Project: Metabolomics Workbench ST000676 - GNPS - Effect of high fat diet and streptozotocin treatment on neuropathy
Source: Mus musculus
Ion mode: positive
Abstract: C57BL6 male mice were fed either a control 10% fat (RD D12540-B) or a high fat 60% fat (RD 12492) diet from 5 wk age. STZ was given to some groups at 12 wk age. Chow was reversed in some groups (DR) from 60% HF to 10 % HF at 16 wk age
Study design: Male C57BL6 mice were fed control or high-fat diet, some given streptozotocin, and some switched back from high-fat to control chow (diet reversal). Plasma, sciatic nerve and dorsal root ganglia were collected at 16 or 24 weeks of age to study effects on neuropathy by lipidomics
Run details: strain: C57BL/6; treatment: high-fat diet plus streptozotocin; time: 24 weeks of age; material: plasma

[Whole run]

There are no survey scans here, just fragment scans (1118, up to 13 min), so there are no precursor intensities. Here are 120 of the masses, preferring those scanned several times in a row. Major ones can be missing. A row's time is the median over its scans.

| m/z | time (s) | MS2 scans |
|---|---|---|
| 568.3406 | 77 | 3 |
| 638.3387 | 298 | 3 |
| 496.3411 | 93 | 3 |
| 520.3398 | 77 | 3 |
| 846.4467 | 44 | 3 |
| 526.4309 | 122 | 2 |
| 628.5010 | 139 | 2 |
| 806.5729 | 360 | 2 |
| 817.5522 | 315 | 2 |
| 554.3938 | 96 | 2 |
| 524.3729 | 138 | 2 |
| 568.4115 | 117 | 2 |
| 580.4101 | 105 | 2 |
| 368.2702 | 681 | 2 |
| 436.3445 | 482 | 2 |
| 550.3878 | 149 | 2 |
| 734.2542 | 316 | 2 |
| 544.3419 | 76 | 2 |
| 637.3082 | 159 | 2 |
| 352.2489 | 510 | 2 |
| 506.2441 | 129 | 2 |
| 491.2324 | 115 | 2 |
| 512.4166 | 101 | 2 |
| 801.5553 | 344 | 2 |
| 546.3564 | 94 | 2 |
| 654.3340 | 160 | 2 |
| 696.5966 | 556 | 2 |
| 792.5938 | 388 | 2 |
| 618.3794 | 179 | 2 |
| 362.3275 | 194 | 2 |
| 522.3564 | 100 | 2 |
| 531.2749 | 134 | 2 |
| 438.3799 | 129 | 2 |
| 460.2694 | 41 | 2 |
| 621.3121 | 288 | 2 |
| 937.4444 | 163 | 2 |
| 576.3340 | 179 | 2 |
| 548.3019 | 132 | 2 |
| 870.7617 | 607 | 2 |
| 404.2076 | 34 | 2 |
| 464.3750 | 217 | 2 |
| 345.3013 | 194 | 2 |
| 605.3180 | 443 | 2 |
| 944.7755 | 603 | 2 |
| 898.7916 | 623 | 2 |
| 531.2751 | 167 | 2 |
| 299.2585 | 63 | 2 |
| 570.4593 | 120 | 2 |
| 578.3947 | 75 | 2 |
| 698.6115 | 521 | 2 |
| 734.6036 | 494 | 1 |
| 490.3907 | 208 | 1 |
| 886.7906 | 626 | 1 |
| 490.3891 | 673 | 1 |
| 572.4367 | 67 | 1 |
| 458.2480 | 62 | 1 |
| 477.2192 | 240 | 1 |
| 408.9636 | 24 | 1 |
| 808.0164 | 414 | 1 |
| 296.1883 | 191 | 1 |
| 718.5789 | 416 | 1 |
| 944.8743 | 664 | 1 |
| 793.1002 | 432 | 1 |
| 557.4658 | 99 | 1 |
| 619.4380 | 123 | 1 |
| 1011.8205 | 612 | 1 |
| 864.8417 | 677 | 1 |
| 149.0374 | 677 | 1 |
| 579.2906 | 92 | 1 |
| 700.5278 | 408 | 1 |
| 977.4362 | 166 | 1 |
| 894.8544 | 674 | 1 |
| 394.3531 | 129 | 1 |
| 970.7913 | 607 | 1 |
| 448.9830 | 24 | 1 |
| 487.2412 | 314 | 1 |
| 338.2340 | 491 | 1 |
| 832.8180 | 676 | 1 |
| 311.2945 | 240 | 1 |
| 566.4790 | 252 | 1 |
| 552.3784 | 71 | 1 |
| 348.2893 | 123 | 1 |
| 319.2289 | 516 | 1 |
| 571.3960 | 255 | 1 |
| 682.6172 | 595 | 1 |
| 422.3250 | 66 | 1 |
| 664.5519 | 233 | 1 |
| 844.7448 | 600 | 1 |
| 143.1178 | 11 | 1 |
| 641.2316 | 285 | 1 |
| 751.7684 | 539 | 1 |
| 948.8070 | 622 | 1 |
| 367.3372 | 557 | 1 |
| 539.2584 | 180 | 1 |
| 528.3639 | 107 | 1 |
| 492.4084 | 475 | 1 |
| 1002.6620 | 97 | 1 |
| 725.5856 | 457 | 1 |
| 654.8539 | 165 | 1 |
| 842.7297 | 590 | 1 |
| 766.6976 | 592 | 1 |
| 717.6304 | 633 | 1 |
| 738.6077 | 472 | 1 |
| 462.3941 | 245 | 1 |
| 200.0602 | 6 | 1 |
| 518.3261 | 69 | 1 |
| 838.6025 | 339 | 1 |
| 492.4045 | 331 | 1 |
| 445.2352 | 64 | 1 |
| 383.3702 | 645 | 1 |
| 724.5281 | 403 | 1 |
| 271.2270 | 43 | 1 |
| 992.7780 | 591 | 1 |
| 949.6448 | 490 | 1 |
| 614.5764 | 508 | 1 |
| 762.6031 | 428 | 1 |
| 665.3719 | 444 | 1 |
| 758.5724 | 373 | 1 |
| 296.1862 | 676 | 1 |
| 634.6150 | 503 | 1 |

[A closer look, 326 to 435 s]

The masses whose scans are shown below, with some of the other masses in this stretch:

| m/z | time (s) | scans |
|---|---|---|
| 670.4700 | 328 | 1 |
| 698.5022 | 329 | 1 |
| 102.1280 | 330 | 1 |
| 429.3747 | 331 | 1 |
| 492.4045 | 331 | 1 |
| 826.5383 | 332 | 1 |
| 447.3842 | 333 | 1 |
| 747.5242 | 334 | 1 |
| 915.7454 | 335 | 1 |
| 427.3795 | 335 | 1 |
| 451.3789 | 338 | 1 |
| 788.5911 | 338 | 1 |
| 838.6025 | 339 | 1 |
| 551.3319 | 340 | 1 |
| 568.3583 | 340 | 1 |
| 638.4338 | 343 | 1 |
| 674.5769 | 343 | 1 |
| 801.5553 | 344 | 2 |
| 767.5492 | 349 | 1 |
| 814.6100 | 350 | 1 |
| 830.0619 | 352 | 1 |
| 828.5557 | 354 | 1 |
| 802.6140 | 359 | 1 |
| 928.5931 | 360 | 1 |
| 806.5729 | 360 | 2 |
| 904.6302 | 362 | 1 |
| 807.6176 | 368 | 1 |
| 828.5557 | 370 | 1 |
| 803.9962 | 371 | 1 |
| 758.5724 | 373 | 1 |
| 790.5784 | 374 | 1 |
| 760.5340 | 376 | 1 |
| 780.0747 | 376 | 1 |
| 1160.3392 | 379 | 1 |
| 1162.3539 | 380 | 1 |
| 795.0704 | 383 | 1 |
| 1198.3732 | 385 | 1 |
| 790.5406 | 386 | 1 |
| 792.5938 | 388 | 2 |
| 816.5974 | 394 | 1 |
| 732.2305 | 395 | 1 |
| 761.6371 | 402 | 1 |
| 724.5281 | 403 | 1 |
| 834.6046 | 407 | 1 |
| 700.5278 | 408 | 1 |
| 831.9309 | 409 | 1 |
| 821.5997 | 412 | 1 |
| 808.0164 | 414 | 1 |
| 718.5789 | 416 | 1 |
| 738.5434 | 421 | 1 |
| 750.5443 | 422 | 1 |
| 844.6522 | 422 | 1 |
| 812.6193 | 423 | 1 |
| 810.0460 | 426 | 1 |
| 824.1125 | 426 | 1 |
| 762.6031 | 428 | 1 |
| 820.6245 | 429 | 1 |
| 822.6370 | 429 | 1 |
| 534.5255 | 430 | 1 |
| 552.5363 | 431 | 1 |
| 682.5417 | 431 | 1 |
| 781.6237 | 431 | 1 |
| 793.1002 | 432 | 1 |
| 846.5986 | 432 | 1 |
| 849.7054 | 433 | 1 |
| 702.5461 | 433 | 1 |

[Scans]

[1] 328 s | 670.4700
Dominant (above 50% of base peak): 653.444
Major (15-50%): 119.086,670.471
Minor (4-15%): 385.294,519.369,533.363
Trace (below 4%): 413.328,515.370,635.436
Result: Likely formula C40H60O7 ([M+NH4]+, ion C40H64NO7+). (p = 0.79).
Fragment ions: 119.086 C9H11+ | 385.294 C22H41O5+ | 519.369 C31H51O6+ | 653.444 C40H61O7+ (loss of NH3) | 670.471 C40H64NO7+ (precursor)

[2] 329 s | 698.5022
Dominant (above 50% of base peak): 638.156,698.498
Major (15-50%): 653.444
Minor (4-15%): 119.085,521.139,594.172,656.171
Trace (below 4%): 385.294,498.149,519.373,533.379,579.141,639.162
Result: Neutral losses: C2H7N to 653.444. By mass alone: 119.085 C9H11+.

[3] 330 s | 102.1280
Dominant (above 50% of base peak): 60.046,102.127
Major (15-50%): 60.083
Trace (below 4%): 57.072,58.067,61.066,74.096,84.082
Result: Ion formula probably C6H16N+.

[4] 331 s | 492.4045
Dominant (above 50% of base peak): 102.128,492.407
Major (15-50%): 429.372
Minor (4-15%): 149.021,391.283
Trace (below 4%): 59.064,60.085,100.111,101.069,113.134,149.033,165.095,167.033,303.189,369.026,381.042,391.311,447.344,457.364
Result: Ion formula probably C30H54NO4+. This scan alone may not settle the call. (p = 0.73).
Fragment ions: 391.283 C24H39O4+ | 429.372 C29H49O2+ (loss of CH5NO2) | 492.407 C30H54NO4+ (precursor)

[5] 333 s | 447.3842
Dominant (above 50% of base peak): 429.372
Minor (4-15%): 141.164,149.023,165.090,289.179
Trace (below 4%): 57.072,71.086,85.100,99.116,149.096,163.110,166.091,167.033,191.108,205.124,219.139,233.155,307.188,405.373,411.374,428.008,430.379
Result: Ion formula C29H51O3+; adduct and structure open. (p = 1.00).
Fragment ions: 141.164 C10H21+ | 165.090 C10H13O2+ | 429.372 C29H49O2+ (loss of H2O)

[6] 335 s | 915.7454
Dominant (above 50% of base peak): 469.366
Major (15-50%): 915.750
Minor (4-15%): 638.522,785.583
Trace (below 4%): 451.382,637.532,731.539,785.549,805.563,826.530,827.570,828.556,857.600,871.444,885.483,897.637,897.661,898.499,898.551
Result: Ion formula probably C58H100NaO6+. (p = 0.88)

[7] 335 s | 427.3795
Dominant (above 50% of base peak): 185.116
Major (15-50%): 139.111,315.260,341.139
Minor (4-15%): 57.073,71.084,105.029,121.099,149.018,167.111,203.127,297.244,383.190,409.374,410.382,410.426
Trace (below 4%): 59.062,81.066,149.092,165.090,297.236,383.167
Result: Formula candidates: C26H51O4+ 0.53. The first would be C26H50O4 as [M+H]+. If C26H51O4+: fragments: 297.244 C18H33O3+, 203.127 C10H19O4+, 185.116 C10H17O3+, 139.111 C9H15O+, 71.084 C5H11+.

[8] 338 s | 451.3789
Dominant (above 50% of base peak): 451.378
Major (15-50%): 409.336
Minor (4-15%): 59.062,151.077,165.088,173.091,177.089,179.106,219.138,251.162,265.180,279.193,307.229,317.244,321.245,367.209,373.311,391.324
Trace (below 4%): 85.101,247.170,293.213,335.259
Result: By mass alone: 85.101 C6H13+, 59.062 C2H7N2+.

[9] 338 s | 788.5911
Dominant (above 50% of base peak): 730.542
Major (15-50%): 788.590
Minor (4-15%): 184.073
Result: Ion formula probably C42H83N3O8P+. (p = 0.58).
Candidates for C42H82N3O8P [M+H]+, with the chance of each: CCCCCCCCCCCCCCCC(=O)OCC(COP(=O)([O-])OCC[N+](C)(C)C)OC(=O)CCCCCCCCCCCCC1(CCCC)N=N1 (0.14) | CCCCCCCCCCCCCCCCCC(=O)OCC(COP(=O)([O-])OCC[N+](C)(C)C)OC(=O)CCCCCCCCCCC1(CCCC)N=N1 (0.05) | CCCCCCCCCCCCCCCCCC(=O)OCC(COP(=O)([O-])OCC[N+](C)(C)C)OC(=O)CCCCC1(CCCCCCCCCC)N=N1 (0.03) | not listed (0.78)
Fragment ions: 184.073 C5H15NO4P+ | 730.542 C40H77NO8P+ (loss of C2H6N2) | 788.590 C42H83N3O8P+ (precursor)

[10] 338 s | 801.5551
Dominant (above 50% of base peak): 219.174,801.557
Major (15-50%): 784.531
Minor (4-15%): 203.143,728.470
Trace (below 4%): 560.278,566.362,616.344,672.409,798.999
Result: Tentatively Irganox 3114, CC(C)(C)c1cc(Cn2c(=O)n(Cc3cc(C(C)(C)C)c(O)c(C(C)(C)C)c3)c(=O)n(Cc3cc(C(C)(C)C)c(O)c(C(C)(C)C)c3)c2=O)cc(C(C)(C)C)c1O (C48H69N3O6, [M+NH4]+). (p = 0.66). Likely class: Benzene and substituted derivatives.
Candidates for C48H69N3O6 [M+NH4]+, with the chance of each: Irganox 3114, CC(C)(C)c1cc(Cn2c(=O)n(Cc3cc(C(C)(C)C)c(O)c(C(C)(C)C)c3)c(=O)n(Cc3cc(C(C)(C)C)c(O)c(C(C)(C)C)c3)c2=O)cc(C(C)(C)C)c1O (0.66) | not listed (0.34)
Fragment ions: 203.143 C14H19O+ | 219.174 C15H23O+ | 784.531 C48H70N3O6+ (loss of NH3) | 801.557 C48H73N4O6+ (precursor)

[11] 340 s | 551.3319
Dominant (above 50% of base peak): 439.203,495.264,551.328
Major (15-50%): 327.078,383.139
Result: Likely formula C34H47O4P ([M+H]+, ion C34H48O4P+). (p = 0.90).
Candidates for C34H47O4P [M+H]+, with the chance of each: bis(2,4-ditert-butylphenyl) phenyl phosphate, CC(C)(C)c1ccc(OP(=O)(Oc2ccccc2)Oc2ccc(C(C)(C)C)cc2C(C)(C)C)c(C(C)(C)C)c1 (0.54) | not listed (0.46)
Fragment ions: 327.078 C18H16O4P+ | 383.139 C22H24O4P+ | 439.203 C26H32O4P+ | 495.264 C30H40O4P+ (loss of C4H8) | 551.328 C34H48O4P+ (precursor)

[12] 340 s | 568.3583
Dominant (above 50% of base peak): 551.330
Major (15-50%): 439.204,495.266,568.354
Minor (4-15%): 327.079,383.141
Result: Comes out with scan 11, and the two masses fit one molecule, C34H47O4P, as [M+H]+ there and [M+NH4]+ here. The ion is then C34H51NO4P+.
Candidates for C34H47O4P [M+NH4]+, with the chance of each: bis(2,4-ditert-butylphenyl) phenyl phosphate, CC(C)(C)c1ccc(OP(=O)(Oc2ccccc2)Oc2ccc(C(C)(C)C)cc2C(C)(C)C)c(C(C)(C)C)c1 (0.22) | CC(C)(C)c1ccc(OP(=O)(Oc2ccc(C(C)(C)C)cc2)Oc2ccc(C(C)(C)C)cc2C(C)(C)C)cc1 (in silico) (0.12) | not listed (0.66)
Fragment ions: 327.079 C18H16O4P+ | 383.141 C22H24O4P+ | 439.204 C26H32O4P+ | 495.266 C30H40O4P+ (loss of C4H11N) | 551.330 C34H48O4P+ (loss of NH3) | 568.354 C34H51NO4P+ (precursor)

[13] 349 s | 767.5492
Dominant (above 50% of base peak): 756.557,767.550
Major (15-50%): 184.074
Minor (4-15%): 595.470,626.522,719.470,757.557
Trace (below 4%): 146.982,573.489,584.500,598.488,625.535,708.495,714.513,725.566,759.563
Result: Ion formula probably C43H77NO8P+. The selected precursor is its M+1 isotope peak.

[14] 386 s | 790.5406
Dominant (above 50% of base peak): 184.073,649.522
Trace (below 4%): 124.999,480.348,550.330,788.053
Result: Ion formula C45H77NO8P+; adduct and structure open. (p = 0.98).
Fragment ions: 184.073 C5H15NO4P+ | 649.522 C43H69O4+

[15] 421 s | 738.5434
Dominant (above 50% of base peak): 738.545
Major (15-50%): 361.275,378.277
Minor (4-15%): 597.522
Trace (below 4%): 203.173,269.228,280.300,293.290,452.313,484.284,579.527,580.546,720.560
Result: Likely formula C42H76NO7P ([M+H]+, ion C42H77NO7P+). (p = 0.99).
Fragment ions: 269.228 C20H29+ | 280.300 C19H38N+ | 361.275 C23H37O3+ | 484.284 C25H43NO6P+ | 580.546 C40H70NO+ | 597.522 C40H69O3+ | 738.545 C42H77NO7P+ (precursor)

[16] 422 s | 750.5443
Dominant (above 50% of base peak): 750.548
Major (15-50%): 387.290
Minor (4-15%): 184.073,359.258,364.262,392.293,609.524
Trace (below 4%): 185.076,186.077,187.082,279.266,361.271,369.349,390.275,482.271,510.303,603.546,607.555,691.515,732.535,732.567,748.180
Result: Ion formula C43H77NO7P+; adduct and structure open. (p = 1.00). Likely class: Glycerophospholipids.
Fragment ions: 184.073 C5H15NO4P+ | 186.077 C8H12NO4+ | 279.266 C19H35O+ | 359.258 C23H35O3+ | 361.271 C23H37O3+ | 369.349 C27H45+ | 387.290 C25H39O3+ | 390.275 C20H41NO4P+ | 609.524 C41H69O3+ | 732.535 C43H75NO6P+ (loss of H2O) | 750.548 C43H77NO7P+ (precursor)

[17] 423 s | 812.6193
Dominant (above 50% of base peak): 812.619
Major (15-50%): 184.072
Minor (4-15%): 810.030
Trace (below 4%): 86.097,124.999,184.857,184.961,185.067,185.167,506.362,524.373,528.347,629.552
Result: Level 3: PC 38:3 | C46H86NO8P | [M+H]+. Only the total of carbons and double bonds is known.
Fragment ions: 86.097 C5H12N+ | 124.999 C2H6O4P+ | 184.072 C5H15NO4P+ | 524.373 C26H55NO7P+ | 528.347 C28H51NO6P+ | 812.619 C46H87NO8P+ (precursor)

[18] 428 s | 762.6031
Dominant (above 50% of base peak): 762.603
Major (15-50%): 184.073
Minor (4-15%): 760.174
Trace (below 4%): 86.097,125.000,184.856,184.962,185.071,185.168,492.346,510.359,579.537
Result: Level 3: PC 34:0 | C42H84NO8P | [M+H]+. Sum composition; the individual chains are not resolved.
Fragment ions: 86.097 C5H12N+ | 125.000 C2H6O4P+ | 184.073 C5H15NO4P+ | 492.346 C25H51NO6P+ | 510.359 C25H53NO7P+ | 762.603 C42H85NO8P+ (precursor)

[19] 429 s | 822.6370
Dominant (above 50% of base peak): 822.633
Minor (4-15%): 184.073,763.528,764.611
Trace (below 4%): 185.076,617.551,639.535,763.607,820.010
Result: Level 3: PC O-40:5 | C48H88NO7P | [M+H]+.
Fragment ions: 184.073 C5H15NO4P+ | 617.551 C40H73O4+ | 822.633 C48H89NO7P+ (precursor)

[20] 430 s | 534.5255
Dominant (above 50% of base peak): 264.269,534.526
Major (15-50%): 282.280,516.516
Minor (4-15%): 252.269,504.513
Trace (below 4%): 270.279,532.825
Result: Ion formula C35H68NO2+; adduct and structure open. (p = 1.00). Likely class: Sphingolipids.
Fragment ions: 252.269 C17H34N+ | 264.269 C18H34N+ | 282.280 C18H36NO+ | 504.513 C34H66NO+ (loss of CH2O) | 516.516 C35H66NO+ (loss of H2O) | 534.526 C35H68NO2+ (precursor)

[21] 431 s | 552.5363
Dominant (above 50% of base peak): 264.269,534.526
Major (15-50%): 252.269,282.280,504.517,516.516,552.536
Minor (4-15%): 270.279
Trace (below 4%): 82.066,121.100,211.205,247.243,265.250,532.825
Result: ceramide; Cer 18:1;O2/17:0; C35H69NO3; [M+H]+.
Fragment ions: 252.269 C17H34N+ | 264.269 C18H34N+ | 270.279 C17H36NO+ | 282.280 C18H36NO+ | 504.517 C34H66NO+ (loss of CH4O2) | 516.516 C35H66NO+ (loss of 2 H2O) | 534.526 C35H68NO2+ (loss of H2O) | 552.536 C35H70NO3+ (precursor)

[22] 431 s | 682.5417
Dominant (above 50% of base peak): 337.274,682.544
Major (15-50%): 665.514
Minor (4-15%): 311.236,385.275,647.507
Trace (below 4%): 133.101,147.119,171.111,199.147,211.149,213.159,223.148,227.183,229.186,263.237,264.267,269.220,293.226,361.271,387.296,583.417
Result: Level 3: DG 18:2_22:6 | C43H68O5 | [M+NH4]+. Double-bond positions are not determined.
Fragment ions: 293.226 C22H29+ | 311.236 C22H31O+ | 337.274 C21H37O3+ | 385.275 C25H37O3+ | 647.507 C43H67O4+ (loss of H2O + NH3) | 665.514 C43H69O5+ (loss of NH3) | 682.544 C43H72NO5+ (precursor)

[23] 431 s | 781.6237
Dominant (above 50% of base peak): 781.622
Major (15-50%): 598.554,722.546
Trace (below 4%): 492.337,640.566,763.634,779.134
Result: Likely formula C43H87N2O6P ([M+Na]+, ion C43H87N2NaO6P+). (p = 0.90).
Fragment ions: 722.546 C40H78NNaO6P+ (loss of C3H9N) | 781.622 C43H87N2NaO6P+ (precursor)

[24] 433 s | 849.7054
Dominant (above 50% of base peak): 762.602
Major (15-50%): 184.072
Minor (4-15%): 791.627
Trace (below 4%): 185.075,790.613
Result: Ion formula C47H98N2O8P+; adduct and structure open. (p = 0.96).
Fragment ions: 184.072 C5H15NO4P+ | 762.602 C42H85NO8P+ (loss of C5H13N) | 791.627 C43H88N2O8P+ (loss of C4H10)

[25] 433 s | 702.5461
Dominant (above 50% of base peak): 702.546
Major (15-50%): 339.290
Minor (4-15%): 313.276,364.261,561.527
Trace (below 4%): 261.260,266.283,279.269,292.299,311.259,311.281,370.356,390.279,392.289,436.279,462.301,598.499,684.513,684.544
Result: Likely formula C39H76NO7P ([M+H]+, ion C39H77NO7P+). (p = 1.00).
Fragment ions: 279.269 C19H35O+ | 311.259 C19H35O3+ | 339.290 C21H39O3+ | 390.279 C20H41NO4P+ | 462.301 C23H45NO6P+ | 561.527 C37H69O3+ | 702.546 C39H77NO7P+ (precursor)

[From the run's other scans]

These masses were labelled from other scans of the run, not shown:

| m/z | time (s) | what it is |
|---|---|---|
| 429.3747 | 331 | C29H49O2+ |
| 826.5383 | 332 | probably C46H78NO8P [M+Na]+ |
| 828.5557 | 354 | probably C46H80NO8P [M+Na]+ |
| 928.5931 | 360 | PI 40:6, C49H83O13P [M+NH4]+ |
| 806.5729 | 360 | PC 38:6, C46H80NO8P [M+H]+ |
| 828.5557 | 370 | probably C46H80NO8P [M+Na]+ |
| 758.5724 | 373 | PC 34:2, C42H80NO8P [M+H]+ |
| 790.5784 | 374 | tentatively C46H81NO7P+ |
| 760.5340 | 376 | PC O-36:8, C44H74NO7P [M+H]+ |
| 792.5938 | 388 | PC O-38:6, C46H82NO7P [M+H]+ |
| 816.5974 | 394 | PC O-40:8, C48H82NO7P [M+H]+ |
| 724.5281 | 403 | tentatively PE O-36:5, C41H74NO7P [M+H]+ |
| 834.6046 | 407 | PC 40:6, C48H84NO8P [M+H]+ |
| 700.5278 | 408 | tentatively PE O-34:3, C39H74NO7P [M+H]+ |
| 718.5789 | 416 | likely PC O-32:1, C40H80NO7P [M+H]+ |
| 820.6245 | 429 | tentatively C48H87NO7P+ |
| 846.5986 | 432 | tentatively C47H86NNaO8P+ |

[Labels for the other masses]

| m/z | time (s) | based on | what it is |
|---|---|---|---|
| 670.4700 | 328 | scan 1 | probably C40H60O7 [M+NH4]+ |
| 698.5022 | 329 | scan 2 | unknown |
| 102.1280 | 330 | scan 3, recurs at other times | tentatively C6H16N+ (perhaps background, or a peak's tail) |
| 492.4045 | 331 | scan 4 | tentatively C30H54NO4+ |
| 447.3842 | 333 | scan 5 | C29H51O3+ |
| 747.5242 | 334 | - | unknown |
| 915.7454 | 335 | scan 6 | tentatively C58H100NaO6+ |
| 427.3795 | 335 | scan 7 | unknown |
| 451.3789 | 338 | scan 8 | unknown |
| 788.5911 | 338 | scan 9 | tentatively C42H83N3O8P+ |
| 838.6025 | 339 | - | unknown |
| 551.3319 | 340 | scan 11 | probably C34H47O4P [M+H]+ |
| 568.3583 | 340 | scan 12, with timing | probably [M+NH4]+ of the molecule that gives 551.3319 (C34H47O4P) |
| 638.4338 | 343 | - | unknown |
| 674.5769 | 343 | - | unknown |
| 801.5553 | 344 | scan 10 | tentatively Irganox 3114, C48H69N3O6 [M+NH4]+, usually a lab contaminant |
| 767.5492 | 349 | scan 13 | perhaps an isotope peak of C43H77NO8P+ |
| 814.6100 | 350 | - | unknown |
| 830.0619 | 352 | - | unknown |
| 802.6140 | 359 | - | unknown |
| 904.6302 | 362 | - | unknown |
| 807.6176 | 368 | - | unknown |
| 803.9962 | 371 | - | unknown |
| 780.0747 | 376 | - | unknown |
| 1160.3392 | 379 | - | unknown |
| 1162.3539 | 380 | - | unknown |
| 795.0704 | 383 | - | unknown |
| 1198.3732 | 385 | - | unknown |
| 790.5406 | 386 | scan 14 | C45H77NO8P+ |
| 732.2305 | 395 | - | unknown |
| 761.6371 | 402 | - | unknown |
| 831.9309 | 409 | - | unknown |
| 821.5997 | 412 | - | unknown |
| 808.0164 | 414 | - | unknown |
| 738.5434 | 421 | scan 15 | probably C42H76NO7P [M+H]+ |
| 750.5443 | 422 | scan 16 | C43H77NO7P+ |
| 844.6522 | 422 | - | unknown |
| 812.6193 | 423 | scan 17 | PC 38:3, C46H86NO8P [M+H]+ |
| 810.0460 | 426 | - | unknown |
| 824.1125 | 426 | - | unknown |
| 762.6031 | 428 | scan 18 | PC 34:0, C42H84NO8P [M+H]+ |
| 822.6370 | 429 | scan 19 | PC O-40:5, C48H88NO7P [M+H]+ |
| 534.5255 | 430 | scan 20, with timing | probably [M+H-H2O]+ of the molecule that gives 552.5363 (Cer 18:1;O2/17:0) |
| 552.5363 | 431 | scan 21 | Cer 18:1;O2/17:0, C35H69NO3 [M+H]+ |
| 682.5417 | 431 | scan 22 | DG 18:2_22:6, C43H68O5 [M+NH4]+ |
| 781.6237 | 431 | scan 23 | probably C43H87N2O6P [M+Na]+ |
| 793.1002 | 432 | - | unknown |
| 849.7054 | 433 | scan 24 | C47H98N2O8P+ |
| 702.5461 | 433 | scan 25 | probably C39H76NO7P [M+H]+ |

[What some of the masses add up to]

- At 340 s, 2 masses probably come from one molecule, C34H47O4P: 551.3319 [M+H]+ and 568.3583 [M+NH4]+.
- At 431 s, 2 masses probably come from one molecule, Cer 18:1;O2/17:0 (C35H69NO3): 552.5363 [M+H]+ and 534.5255 [M+H-H2O]+.